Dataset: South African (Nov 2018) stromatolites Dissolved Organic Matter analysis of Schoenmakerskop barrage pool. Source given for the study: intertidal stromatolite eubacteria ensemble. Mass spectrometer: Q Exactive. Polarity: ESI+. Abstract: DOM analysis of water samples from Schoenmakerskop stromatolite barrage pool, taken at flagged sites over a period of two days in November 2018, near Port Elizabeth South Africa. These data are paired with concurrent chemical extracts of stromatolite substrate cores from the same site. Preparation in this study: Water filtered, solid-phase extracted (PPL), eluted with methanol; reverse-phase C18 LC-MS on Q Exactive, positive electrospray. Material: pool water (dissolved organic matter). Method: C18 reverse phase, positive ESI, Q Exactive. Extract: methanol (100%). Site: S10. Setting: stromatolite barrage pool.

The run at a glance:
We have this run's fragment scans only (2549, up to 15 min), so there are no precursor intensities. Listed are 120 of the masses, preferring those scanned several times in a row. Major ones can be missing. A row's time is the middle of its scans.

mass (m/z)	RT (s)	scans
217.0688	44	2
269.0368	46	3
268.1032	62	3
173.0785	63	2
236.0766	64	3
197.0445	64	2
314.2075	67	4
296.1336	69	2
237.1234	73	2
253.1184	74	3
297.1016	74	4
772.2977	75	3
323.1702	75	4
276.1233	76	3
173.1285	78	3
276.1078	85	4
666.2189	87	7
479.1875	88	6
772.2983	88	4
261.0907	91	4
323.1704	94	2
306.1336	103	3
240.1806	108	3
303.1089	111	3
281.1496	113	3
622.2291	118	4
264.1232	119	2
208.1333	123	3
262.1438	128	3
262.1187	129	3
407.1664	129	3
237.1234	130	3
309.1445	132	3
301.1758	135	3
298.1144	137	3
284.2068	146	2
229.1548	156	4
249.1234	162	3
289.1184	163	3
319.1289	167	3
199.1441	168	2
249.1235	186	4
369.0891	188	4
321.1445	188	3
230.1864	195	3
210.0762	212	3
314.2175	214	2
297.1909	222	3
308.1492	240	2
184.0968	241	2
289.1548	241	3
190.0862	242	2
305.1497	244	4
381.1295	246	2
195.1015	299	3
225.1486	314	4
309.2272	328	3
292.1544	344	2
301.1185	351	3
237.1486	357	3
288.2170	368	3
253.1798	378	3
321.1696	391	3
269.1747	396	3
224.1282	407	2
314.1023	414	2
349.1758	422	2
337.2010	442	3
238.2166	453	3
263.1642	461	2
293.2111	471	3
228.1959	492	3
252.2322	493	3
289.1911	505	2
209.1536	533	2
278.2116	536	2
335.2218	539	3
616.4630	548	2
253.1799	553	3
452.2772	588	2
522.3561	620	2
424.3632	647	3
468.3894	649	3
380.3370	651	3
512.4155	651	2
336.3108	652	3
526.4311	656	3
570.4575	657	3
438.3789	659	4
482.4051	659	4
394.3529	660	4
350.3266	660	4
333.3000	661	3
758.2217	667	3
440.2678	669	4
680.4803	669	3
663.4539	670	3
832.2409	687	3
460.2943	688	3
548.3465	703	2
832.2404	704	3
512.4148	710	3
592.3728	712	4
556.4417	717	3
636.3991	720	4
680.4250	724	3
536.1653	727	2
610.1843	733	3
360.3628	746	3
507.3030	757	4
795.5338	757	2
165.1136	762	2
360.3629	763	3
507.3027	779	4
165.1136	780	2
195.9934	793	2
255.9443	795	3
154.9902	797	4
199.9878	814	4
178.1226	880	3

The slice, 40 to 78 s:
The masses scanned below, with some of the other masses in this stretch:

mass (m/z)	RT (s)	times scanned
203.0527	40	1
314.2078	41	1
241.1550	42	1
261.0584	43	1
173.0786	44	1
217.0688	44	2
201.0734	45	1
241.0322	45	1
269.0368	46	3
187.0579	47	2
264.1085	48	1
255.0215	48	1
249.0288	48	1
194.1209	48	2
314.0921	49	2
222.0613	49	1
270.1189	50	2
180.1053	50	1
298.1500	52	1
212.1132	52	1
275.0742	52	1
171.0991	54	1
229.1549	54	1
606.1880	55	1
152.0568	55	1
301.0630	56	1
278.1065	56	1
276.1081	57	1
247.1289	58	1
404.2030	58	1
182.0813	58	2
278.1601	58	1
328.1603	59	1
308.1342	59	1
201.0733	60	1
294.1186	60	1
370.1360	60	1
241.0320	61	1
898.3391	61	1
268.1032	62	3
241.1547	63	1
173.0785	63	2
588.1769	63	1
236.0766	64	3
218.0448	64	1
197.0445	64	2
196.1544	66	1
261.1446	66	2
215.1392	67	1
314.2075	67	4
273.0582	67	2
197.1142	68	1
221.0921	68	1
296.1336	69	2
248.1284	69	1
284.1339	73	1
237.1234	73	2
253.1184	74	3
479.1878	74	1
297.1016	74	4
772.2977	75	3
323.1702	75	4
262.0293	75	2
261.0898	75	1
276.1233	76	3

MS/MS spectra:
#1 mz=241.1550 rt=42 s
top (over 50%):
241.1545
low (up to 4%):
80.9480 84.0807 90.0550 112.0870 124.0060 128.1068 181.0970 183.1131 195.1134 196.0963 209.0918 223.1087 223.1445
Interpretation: Best ion formula, uncertain: C12H21N2O3+.
Peaks: 241.1545 C12H21N2O3+ precursor; 223.1445 C12H19N2O2+ (loss of H2O); 196.0963 C10H14NO3+ (loss of C2H7N); 195.1134 C10H15N2O2+ (loss of C2H6O); 183.1131 C9H15N2O2+ (loss of C3H6O); 181.0970 C9H13N2O2+ (loss of C3H8O); 128.1068 C7H14NO+ (loss of C5H7NO2); 90.0550 C3H8NO2+ (loss of C9H13NO); 84.0807 C5H10N+ (loss of C7H11NO3)

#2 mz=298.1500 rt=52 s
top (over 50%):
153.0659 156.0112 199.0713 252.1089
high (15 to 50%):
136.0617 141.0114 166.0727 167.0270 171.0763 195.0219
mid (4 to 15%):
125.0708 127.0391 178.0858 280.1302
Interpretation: Precursor loses C2H6O to 252.1089. Small ions: 171.0763 C7H11N2O3+, 166.0727 C6H8N5O+, 153.0659 C7H9N2O2+, 136.0617 C5H6N5+, 125.0708 C6H9N2O+. Commonly read as 136.0617 (protonated adenine), though other structures fit.

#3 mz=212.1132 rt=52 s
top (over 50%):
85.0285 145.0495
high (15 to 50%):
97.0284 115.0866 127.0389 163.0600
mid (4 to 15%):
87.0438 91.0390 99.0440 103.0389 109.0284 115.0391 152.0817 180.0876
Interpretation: C7H18NO6+; most likely C7H14O6 as [M+NH4]+. No structure assigned. Likely class: Organooxygen compounds.
Chance of each structure for C7H14O6 [M+NH4]+: 50% Methyl beta-galactoside, COC1OC(CO)C(O)C(O)C1O; 11% 1-(5-hydroxy-4-methoxy-1,3-dioxan-2-yl)ethane-1,2-diol, COC1OC(C(O)CO)OCC1O; 39% other
Peaks: 163.0600 C6H11O5+; 145.0495 C6H9O4+; 127.0389 C6H7O3+; 115.0391 C5H7O3+; 109.0284 C6H5O2+; 103.0389 C4H7O3+; 99.0440 C5H7O2+; 97.0284 C5H5O2+; 91.0390 C3H7O3+ (loss of C4H11NO3); 87.0438 C4H7O2+; 85.0285 C4H5O2+

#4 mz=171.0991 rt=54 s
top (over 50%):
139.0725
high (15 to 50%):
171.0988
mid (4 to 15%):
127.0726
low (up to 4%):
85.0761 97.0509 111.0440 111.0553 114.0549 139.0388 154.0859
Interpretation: C5H11N6O+; most likely C5H10N6O as [M+H]+. No structure assigned. Likely class: Triazines.
Chance of each structure for C5H10N6O [M+H]+: 46% 2-N-(methoxymethyl)-1,3,5-triazine-2,4,6-triamine, COCNc1nc(N)nc(N)n1; 54% other

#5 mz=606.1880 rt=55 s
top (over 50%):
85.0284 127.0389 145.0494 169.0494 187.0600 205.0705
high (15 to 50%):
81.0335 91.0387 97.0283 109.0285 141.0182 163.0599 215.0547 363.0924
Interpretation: C21H36NO19+; most likely C21H32O19 as [M+NH4]+. No structure assigned. Likely class: Organooxygen compounds.
Peaks: 363.0924 C14H19O11+; 215.0547 C9H11O6+; 205.0705 C8H13O6+; 187.0600 C8H11O5+; 169.0494 C8H9O4+; 163.0599 C6H11O5+; 145.0494 C6H9O4+; 141.0182 C6H5O4+; 127.0389 C6H7O3+; 109.0285 C6H5O2+; 97.0283 C5H5O2+; 91.0387 C3H7O3+; 85.0284 C4H5O2+; 81.0335 C5H5O+

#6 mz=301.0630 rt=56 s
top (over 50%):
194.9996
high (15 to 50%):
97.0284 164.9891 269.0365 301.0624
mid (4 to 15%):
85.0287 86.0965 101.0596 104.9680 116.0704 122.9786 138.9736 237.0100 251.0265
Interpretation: Precursor loses CH4O to 269.0365. Small ions: 101.0596 C5H9O2+, 97.0284 C5H5O2+, 86.0965 C5H12N+, 85.0287 C4H5O2+.

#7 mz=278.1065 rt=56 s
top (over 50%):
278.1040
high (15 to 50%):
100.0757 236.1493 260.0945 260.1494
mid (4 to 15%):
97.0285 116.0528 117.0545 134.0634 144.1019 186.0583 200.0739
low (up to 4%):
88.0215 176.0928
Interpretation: Precursor loses C6H10O5 to 116.0528. Small ions: 144.1019 C7H14NO2+, 100.0757 C5H10NO+, 97.0285 C5H5O2+.

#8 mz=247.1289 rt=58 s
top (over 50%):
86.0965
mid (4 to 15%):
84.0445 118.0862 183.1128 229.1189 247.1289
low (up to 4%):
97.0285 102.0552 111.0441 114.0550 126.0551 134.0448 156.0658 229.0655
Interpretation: C10H19N2O5+; most likely C10H18N2O5 as [M+H]+. No structure assigned. Likely class: Carboxylic acids and derivatives.
Chance of each structure for C10H18N2O5 [M+H]+: 6% Leu-Asp, CC(C)CC(N)C(=O)NC(CC(=O)O)C(=O)O; 5% Ile-Asp, CCC(C)C(N)C(=O)NC(CC(=O)O)C(=O)O; 89% other
Peaks: 247.1289 C10H19N2O5+ precursor; 229.1189 C10H17N2O4+ (loss of H2O); 183.1128 C9H15N2O2+ (loss of CH2O2 + H2O); 118.0862 C5H12NO2+ (loss of C5H7NO3); 86.0965 C5H12N+ (loss of C5H7NO5); 84.0445 C4H6NO+ (loss of C6H13NO4)

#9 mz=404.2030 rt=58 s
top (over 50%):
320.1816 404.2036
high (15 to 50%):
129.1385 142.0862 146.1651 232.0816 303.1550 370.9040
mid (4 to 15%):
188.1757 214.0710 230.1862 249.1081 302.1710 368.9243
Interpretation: Small ions: 146.1651 C7H20N3+, 142.0862 C7H12NO2+, 129.1385 C7H17N2+.

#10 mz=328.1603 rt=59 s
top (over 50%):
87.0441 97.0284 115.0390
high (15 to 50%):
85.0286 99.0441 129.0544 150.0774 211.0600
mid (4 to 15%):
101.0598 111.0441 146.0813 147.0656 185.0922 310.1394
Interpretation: C12H26NO9+; most likely C12H22O9 as [M+NH4]+. No structure assigned. Likely class: Organooxygen compounds.
Peaks: 211.0600 C10H11O5+; 147.0656 C6H11O4+ (loss of C6H15NO5); 129.0544 C6H9O3+; 115.0390 C5H7O3+; 111.0441 C6H7O2+; 101.0598 C5H9O2+; 99.0441 C5H7O2+; 97.0284 C5H5O2+; 87.0441 C4H7O2+; 85.0286 C4H5O2+

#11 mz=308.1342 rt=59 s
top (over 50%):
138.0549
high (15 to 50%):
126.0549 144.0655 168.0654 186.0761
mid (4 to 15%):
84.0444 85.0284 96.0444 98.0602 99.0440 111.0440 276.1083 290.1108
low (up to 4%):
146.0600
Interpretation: C12H22NO8+; most likely C12H21NO8 as [M+H]+. No structure assigned. Likely class: Organooxygen compounds.
Chance of each structure for C12H21NO8 [M+H]+: 47% COC1OC(CO)C(O)C(OC(C)C(=O)O)C1NC(C)=O; 53% other
Peaks: 276.1083 C11H18NO7+ (loss of CH4O); 186.0761 C8H12NO4+ (loss of C4H10O4); 168.0654 C8H10NO3+; 144.0655 C6H10NO3+ (loss of C6H12O5); 138.0549 C7H8NO2+; 126.0549 C6H8NO2+ (loss of C6H14O6); 111.0440 C6H7O2+ (loss of C6H15NO6); 99.0440 C5H7O2+; 98.0602 C5H8NO+; 96.0444 C5H6NO+; 85.0284 C4H5O2+; 84.0444 C4H6NO+

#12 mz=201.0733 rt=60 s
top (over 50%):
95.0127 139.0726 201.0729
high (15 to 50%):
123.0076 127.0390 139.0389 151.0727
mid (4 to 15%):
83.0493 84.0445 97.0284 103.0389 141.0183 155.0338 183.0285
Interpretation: C7H14NaO5+; most likely C7H14O5 as [M+Na]+. No structure assigned. This scan alone may not settle the call.
Peaks: 201.0729 C7H14NaO5+ precursor; 139.0726 C6H12NaO2+ (loss of CH2O3); 127.0390 C6H7O3+; 103.0389 C4H7O3+ (loss of C3H7NaO2); 97.0284 C5H5O2+; 95.0127 C5H3O2+; 83.0493 C5H7O+

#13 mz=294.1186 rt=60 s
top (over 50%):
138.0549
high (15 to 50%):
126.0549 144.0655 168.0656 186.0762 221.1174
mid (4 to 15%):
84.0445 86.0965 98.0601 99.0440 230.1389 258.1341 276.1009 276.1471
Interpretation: Tentatively N-Acetylmuramic Acid, CC(=O)NC1C(O)OC(CO)C(O)C1OC(C)C(=O)O (C11H19NO8, [M+H]+). Likely class: Organooxygen compounds.
Chance of each structure for C11H19NO8 [M+H]+: 66% N-Acetylmuramic Acid, CC(=O)NC1C(O)OC(CO)C(O)C1OC(C)C(=O)O; 34% other
Peaks: 186.0762 C8H12NO4+ (loss of C3H8O4); 168.0656 C8H10NO3+; 144.0655 C6H10NO3+ (loss of C5H10O5); 138.0549 C7H8NO2+; 126.0549 C6H8NO2+ (loss of C5H12O6); 99.0440 C5H7O2+ (loss of C6H13NO6); 98.0601 C5H8NO+ (loss of C6H12O7); 86.0965 C5H12N+; 84.0445 C4H6NO+

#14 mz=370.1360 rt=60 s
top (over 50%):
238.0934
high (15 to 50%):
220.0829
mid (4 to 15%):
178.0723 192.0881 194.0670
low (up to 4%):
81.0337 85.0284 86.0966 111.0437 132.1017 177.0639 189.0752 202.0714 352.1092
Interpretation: C14H20N5O7+; most likely C14H19N5O7 as [M+H]+. No structure assigned.
Peaks: 238.0934 C9H12N5O3+ (loss of C5H8O4); 220.0829 C9H10N5O2+ (loss of C5H10O5); 194.0670 C7H8N5O2+ (loss of C7H12O5); 192.0881 C8H10N5O+ (loss of C6H10O6); 178.0723 C7H8N5O+ (loss of C7H12O6)

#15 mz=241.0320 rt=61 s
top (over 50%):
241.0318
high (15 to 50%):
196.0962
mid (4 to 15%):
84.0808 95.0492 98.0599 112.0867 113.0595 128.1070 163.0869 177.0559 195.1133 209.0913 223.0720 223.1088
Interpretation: Small ions: 113.0595 C6H9O2+.

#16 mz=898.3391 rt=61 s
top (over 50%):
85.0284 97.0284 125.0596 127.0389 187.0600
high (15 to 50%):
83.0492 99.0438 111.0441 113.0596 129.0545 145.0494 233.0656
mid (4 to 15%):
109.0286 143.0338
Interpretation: Best ion formula, uncertain: C34H60NO26+.
Peaks: 233.0656 C9H13O7+; 187.0600 C8H11O5+; 145.0494 C6H9O4+; 143.0338 C6H7O4+; 129.0545 C6H9O3+; 127.0389 C6H7O3+; 125.0596 C7H9O2+; 113.0596 C6H9O2+; 111.0441 C6H7O2+; 109.0286 C6H5O2+; 99.0438 C5H7O2+; 97.0284 C5H5O2+; 85.0284 C4H5O2+; 83.0492 C5H7O+

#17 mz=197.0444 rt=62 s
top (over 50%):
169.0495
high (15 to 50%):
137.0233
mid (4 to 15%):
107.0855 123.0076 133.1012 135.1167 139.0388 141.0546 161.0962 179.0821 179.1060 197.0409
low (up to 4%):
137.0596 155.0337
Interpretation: Ion formula C9H9O5+; adduct and structure open.
Peaks: 169.0495 C8H9O4+ (loss of CO); 141.0546 C7H9O3+ (loss of C2O2); 139.0388 C7H7O3+ (loss of C2H2O2); 137.0233 C7H5O3+ (loss of C2H4O2)

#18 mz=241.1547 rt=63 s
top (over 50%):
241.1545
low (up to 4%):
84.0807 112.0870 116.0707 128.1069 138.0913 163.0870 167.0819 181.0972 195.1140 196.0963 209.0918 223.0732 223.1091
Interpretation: Best ion formula, uncertain: C12H21N2O3+.
Peaks: 241.1545 C12H21N2O3+ precursor; 196.0963 C10H14NO3+ (loss of C2H7N); 181.0972 C9H13N2O2+ (loss of C3H8O); 167.0819 C8H11N2O2+ (loss of C4H10O); 163.0870 C9H11N2O+; 138.0913 C8H12NO+ (loss of C4H9NO2); 128.1069 C7H14NO+ (loss of C5H7NO2); 116.0707 C5H10NO2+ (loss of C7H11NO); 84.0807 C5H10N+ (loss of C7H11NO3)

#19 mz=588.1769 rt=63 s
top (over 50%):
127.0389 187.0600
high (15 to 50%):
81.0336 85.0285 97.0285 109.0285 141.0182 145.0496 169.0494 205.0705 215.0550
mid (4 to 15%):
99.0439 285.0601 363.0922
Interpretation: Best ion formula, uncertain: C21H34NO18+.
Peaks: 363.0922 C14H19O11+; 285.0601 C12H13O8+; 215.0550 C9H11O6+; 205.0705 C8H13O6+; 187.0600 C8H11O5+; 169.0494 C8H9O4+; 145.0496 C6H9O4+; 141.0182 C6H5O4+; 127.0389 C6H7O3+; 109.0285 C6H5O2+; 99.0439 C5H7O2+; 97.0285 C5H5O2+; 85.0285 C4H5O2+; 81.0336 C5H5O+

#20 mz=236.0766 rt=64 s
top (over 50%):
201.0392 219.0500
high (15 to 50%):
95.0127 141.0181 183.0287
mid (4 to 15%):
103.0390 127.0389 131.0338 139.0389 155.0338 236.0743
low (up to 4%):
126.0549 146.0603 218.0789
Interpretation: Ion formula C8H14NO7+; adduct and structure open.
Peaks: 236.0743 C8H14NO7+ precursor; 219.0500 C8H11O7+ (loss of NH3); 201.0392 C8H9O6+ (loss of H2O + NH3); 183.0287 C8H7O5+ (loss of 2 H2O + NH3); 155.0338 C7H7O4+; 141.0181 C6H5O4+; 139.0389 C7H7O3+; 131.0338 C5H7O4+ (loss of C3H7NO3); 127.0389 C6H7O3+ (loss of C2H7NO4); 103.0390 C4H7O3+ (loss of C4H7NO4); 95.0127 C5H3O2+

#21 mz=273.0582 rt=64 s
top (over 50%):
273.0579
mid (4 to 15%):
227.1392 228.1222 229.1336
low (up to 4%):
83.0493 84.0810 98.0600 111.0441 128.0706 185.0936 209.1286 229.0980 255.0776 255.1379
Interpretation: Small ions: 111.0441 C6H7O2+, 98.0600 C5H8NO+, 83.0493 C5H7O+.

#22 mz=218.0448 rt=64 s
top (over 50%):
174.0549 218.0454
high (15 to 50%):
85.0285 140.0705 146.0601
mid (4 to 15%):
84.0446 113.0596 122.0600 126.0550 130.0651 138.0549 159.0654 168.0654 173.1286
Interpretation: C11H8NO4+; most likely C11H7NO4 as [M+H]+. No structure assigned.
Peaks: 218.0454 C11H8NO4+ precursor; 174.0549 C10H8NO2+ (loss of CO2); 146.0601 C9H8NO+ (loss of C2O3); 130.0651 C9H8N+ (loss of C2O4)

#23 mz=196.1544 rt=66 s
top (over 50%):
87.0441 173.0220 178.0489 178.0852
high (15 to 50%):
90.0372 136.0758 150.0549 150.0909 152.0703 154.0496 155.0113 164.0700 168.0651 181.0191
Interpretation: Best ion formula, uncertain: C8H22NO4+. This scan alone may not settle the call.

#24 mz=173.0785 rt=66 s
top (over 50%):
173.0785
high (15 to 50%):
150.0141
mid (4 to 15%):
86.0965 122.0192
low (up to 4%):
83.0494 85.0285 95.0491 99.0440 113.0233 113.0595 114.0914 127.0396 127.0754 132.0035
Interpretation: Small ions: 113.0233 C5H5O3+, 99.0440 C5H7O2+.

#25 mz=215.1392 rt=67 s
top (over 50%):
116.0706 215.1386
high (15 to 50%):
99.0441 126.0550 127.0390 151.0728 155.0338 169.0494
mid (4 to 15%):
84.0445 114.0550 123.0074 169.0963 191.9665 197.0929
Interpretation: Ion formula C10H19N2O3+; adduct and structure open.
Peaks: 215.1386 C10H19N2O3+ precursor; 169.0963 C8H13N2O2+ (loss of C2H6O); 127.0390 C6H7O3+ (loss of C4H12N2); 126.0550 C6H8NO2+ (loss of C4H11NO); 116.0706 C5H10NO2+ (loss of C5H9NO); 114.0550 C5H8NO2+ (loss of C5H11NO); 99.0441 C5H7O2+ (loss of C5H12N2O); 84.0445 C4H6NO+ (loss of C6H13NO2)

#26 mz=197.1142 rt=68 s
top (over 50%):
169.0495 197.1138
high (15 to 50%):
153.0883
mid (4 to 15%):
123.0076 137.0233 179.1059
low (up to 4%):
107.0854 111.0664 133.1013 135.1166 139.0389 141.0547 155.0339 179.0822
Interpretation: Best ion formula, uncertain: C7H13N6O+. This scan alone may not settle the call.

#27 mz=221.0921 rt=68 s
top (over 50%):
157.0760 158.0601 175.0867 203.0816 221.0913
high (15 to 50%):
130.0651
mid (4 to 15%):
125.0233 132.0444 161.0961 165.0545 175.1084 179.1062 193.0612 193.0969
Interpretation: Tentatively Oxindolylalanine, NC(CC1C(=O)Nc2ccccc21)C(=O)O (C11H12N2O3, [M+H]+).
Chance of each structure for C11H12N2O3 [M+H]+: 59% Oxindolylalanine, NC(CC1C(=O)Nc2ccccc21)C(=O)O; 4% O=C(O)C1CC2c3ccccc3NOC2N1; 4% 2-(3-amino-2-oxo-3,4-dihydro-1H-quinolin-4-yl)acetic acid, NC1C(=O)Nc2ccccc2C1CC(=O)O; 3% O=C(O)C1CC2(O)c3ccccc3NC2N1; 30% other
Peaks: 221.0913 C11H13N2O3+ precursor; 203.0816 C11H11N2O2+ (loss of H2O); 193.0969 C10H13N2O2+ (loss of CO); 193.0612 C9H9N2O3+ (loss of C2H4); 175.0867 C10H11N2O+ (loss of CH2O2); 165.0545 C9H9O3+ (loss of C2H4N2); 158.0601 C10H8NO+ (loss of CH5NO2); 157.0760 C10H9N2+ (loss of CH2O2 + H2O); 132.0444 C8H6NO+ (loss of C3H7NO2); 130.0651 C9H8N+ (loss of C2H5NO3); 125.0233 C6H5O3+ (loss of C5H8N2)

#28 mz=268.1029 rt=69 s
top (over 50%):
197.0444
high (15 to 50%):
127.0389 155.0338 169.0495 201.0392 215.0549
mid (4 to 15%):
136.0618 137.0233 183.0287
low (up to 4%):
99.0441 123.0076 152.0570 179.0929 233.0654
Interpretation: C9H18NO8+; most likely C9H14O8 as [M+NH4]+. No structure assigned.
Peaks: 215.0549 C9H11O6+ (loss of 2 H2O + NH3); 201.0392 C8H9O6+; 197.0444 C9H9O5+; 183.0287 C8H7O5+; 169.0495 C8H9O4+; 155.0338 C7H7O4+; 137.0233 C7H5O3+; 127.0389 C6H7O3+

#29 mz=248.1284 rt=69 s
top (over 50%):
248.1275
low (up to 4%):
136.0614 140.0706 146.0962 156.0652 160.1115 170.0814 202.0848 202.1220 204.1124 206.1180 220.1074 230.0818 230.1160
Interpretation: Best ion formula, uncertain: C14H18NO3+.
Peaks: 248.1275 C14H18NO3+ precursor; 206.1180 C12H16NO2+ (loss of C2H2O); 202.1220 C13H16NO+ (loss of CH2O2); 170.0814 C8H12NO3+ (loss of C6H6); 160.1115 C11H14N+ (loss of C3H4O3); 156.0652 C7H10NO3+ (loss of C7H8); 146.0962 C10H12N+ (loss of C4H6O3); 140.0706 C7H10NO2+ (loss of C7H8O)

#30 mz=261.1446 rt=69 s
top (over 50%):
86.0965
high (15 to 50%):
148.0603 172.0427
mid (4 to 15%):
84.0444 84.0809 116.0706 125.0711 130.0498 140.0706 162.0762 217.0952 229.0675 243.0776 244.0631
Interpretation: C11H21N2O5+; most likely C11H20N2O5 as [M+H]+. No structure assigned. Likely class: Carboxylic acids and derivatives. This scan alone may not settle the call.
Chance of each structure for C11H20N2O5 [M+H]+: 13% Isoleucylglutamate, CCC(C)C(N)C(=O)NC(CCC(=O)O)C(=O)O; 7% Leu-Glu, CC(C)CC(N)C(=O)NC(CCC(=O)O)C(=O)O; 80% other
Peaks: 162.0762 C6H12NO4+ (loss of C5H9NO); 148.0603 C5H10NO4+ (loss of C6H11NO); 140.0706 C7H10NO2+ (loss of C4H11NO3); 130.0498 C5H8NO3+ (loss of C6H13NO2); 125.0711 C6H9N2O+ (loss of C5H12O4); 116.0706 C5H10NO2+ (loss of C6H11NO3); 86.0965 C5H12N+ (loss of C6H9NO5); 84.0809 C5H10N+ (loss of C6H11NO5); 84.0444 C4H6NO+ (loss of C7H15NO4)

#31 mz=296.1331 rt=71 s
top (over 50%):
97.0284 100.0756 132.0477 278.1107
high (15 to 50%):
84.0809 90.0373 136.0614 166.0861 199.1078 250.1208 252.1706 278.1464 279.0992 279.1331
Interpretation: Small ions: 166.0861 C9H12NO2+, 136.0614 C5H6N5+, 100.0756 C5H10NO+, 97.0284 C5H5O2+, 84.0809 C5H10N+. Commonly read as 136.0614 (protonated adenine), 84.0809 (lysine or pipecolate immonium), though other structures fit.

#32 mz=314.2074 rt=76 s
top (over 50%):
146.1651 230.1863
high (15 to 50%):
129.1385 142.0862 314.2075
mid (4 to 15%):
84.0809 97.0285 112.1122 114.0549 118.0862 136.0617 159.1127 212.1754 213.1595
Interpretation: Small ions: 159.1127 C7H15N2O2+, 146.1651 C7H20N3+, 142.0862 C7H12NO2+, 136.0617 C5H6N5+, 129.1385 C7H17N2+, 118.0862 C5H12NO2+, 97.0285 C5H5O2+. Candidate ion formulas, none certain: C15H28N3O4+, score 0.49.

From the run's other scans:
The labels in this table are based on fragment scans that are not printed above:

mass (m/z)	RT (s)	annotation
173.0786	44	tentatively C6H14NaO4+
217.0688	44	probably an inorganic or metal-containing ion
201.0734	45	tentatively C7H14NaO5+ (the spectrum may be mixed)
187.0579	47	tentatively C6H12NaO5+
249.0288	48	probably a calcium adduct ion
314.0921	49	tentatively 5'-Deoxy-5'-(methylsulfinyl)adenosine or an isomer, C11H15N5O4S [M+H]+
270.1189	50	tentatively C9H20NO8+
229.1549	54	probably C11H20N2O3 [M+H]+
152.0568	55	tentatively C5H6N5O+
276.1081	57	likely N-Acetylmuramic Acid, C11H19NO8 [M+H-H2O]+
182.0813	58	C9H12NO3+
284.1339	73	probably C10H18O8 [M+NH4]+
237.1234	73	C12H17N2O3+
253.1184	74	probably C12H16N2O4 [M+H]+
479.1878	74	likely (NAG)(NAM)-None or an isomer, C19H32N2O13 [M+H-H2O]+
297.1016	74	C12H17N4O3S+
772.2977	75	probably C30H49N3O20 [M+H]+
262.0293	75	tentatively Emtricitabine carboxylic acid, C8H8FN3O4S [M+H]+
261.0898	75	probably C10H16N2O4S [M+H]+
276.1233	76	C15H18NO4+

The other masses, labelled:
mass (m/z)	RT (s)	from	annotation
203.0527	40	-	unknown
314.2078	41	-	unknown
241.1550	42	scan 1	tentatively C12H21N2O3+
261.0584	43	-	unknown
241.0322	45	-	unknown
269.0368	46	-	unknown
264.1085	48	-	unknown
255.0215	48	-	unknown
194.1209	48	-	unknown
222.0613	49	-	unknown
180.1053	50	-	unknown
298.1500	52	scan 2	unknown
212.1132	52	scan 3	probably C7H14O6 [M+NH4]+
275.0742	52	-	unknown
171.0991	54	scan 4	probably C5H10N6O [M+H]+
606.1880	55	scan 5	probably C21H32O19 [M+NH4]+
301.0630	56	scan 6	unknown
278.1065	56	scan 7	unknown
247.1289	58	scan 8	probably C10H18N2O5 [M+H]+
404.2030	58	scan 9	unknown
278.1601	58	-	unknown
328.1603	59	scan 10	probably C12H22O9 [M+NH4]+
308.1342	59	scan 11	probably C12H21NO8 [M+H]+
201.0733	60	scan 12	probably C7H14O5 [M+Na]+
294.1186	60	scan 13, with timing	probably [M+H]+ of the molecule that gives 276.1081 (likely N-Acetylmuramic Acid)
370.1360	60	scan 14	probably C14H19N5O7 [M+H]+
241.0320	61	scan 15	unknown
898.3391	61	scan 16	tentatively C34H60NO26+
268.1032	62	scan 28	probably C9H14O8 [M+NH4]+
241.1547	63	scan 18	tentatively C12H21N2O3+
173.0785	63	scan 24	unknown
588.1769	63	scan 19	tentatively C21H34NO18+
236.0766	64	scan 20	C8H14NO7+
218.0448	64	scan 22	probably C11H7NO4 [M+H]+
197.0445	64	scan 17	C9H9O5+
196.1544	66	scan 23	tentatively C8H22NO4+
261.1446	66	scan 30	probably C11H20N2O5 [M+H]+
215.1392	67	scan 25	C10H19N2O3+
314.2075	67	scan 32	unknown
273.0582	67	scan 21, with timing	probably [M+Na]+ of the molecule that gives 268.1032 (C9H14O8)
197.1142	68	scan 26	tentatively C7H13N6O+
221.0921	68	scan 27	tentatively Oxindolylalanine, C11H12N2O3 [M+H]+
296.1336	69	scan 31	unknown
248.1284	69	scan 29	tentatively C14H18NO3+
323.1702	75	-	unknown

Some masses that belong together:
- At 57 s, 2 masses probably come from one molecule, likely N-Acetylmuramic Acid (C11H19NO8): 276.1081 [M+H-H2O]+ and 294.1186 [M+H]+.
- At 62 s, 2 masses probably come from one molecule, C9H14O8: 268.1032 [M+NH4]+ and 273.0582 [M+Na]+.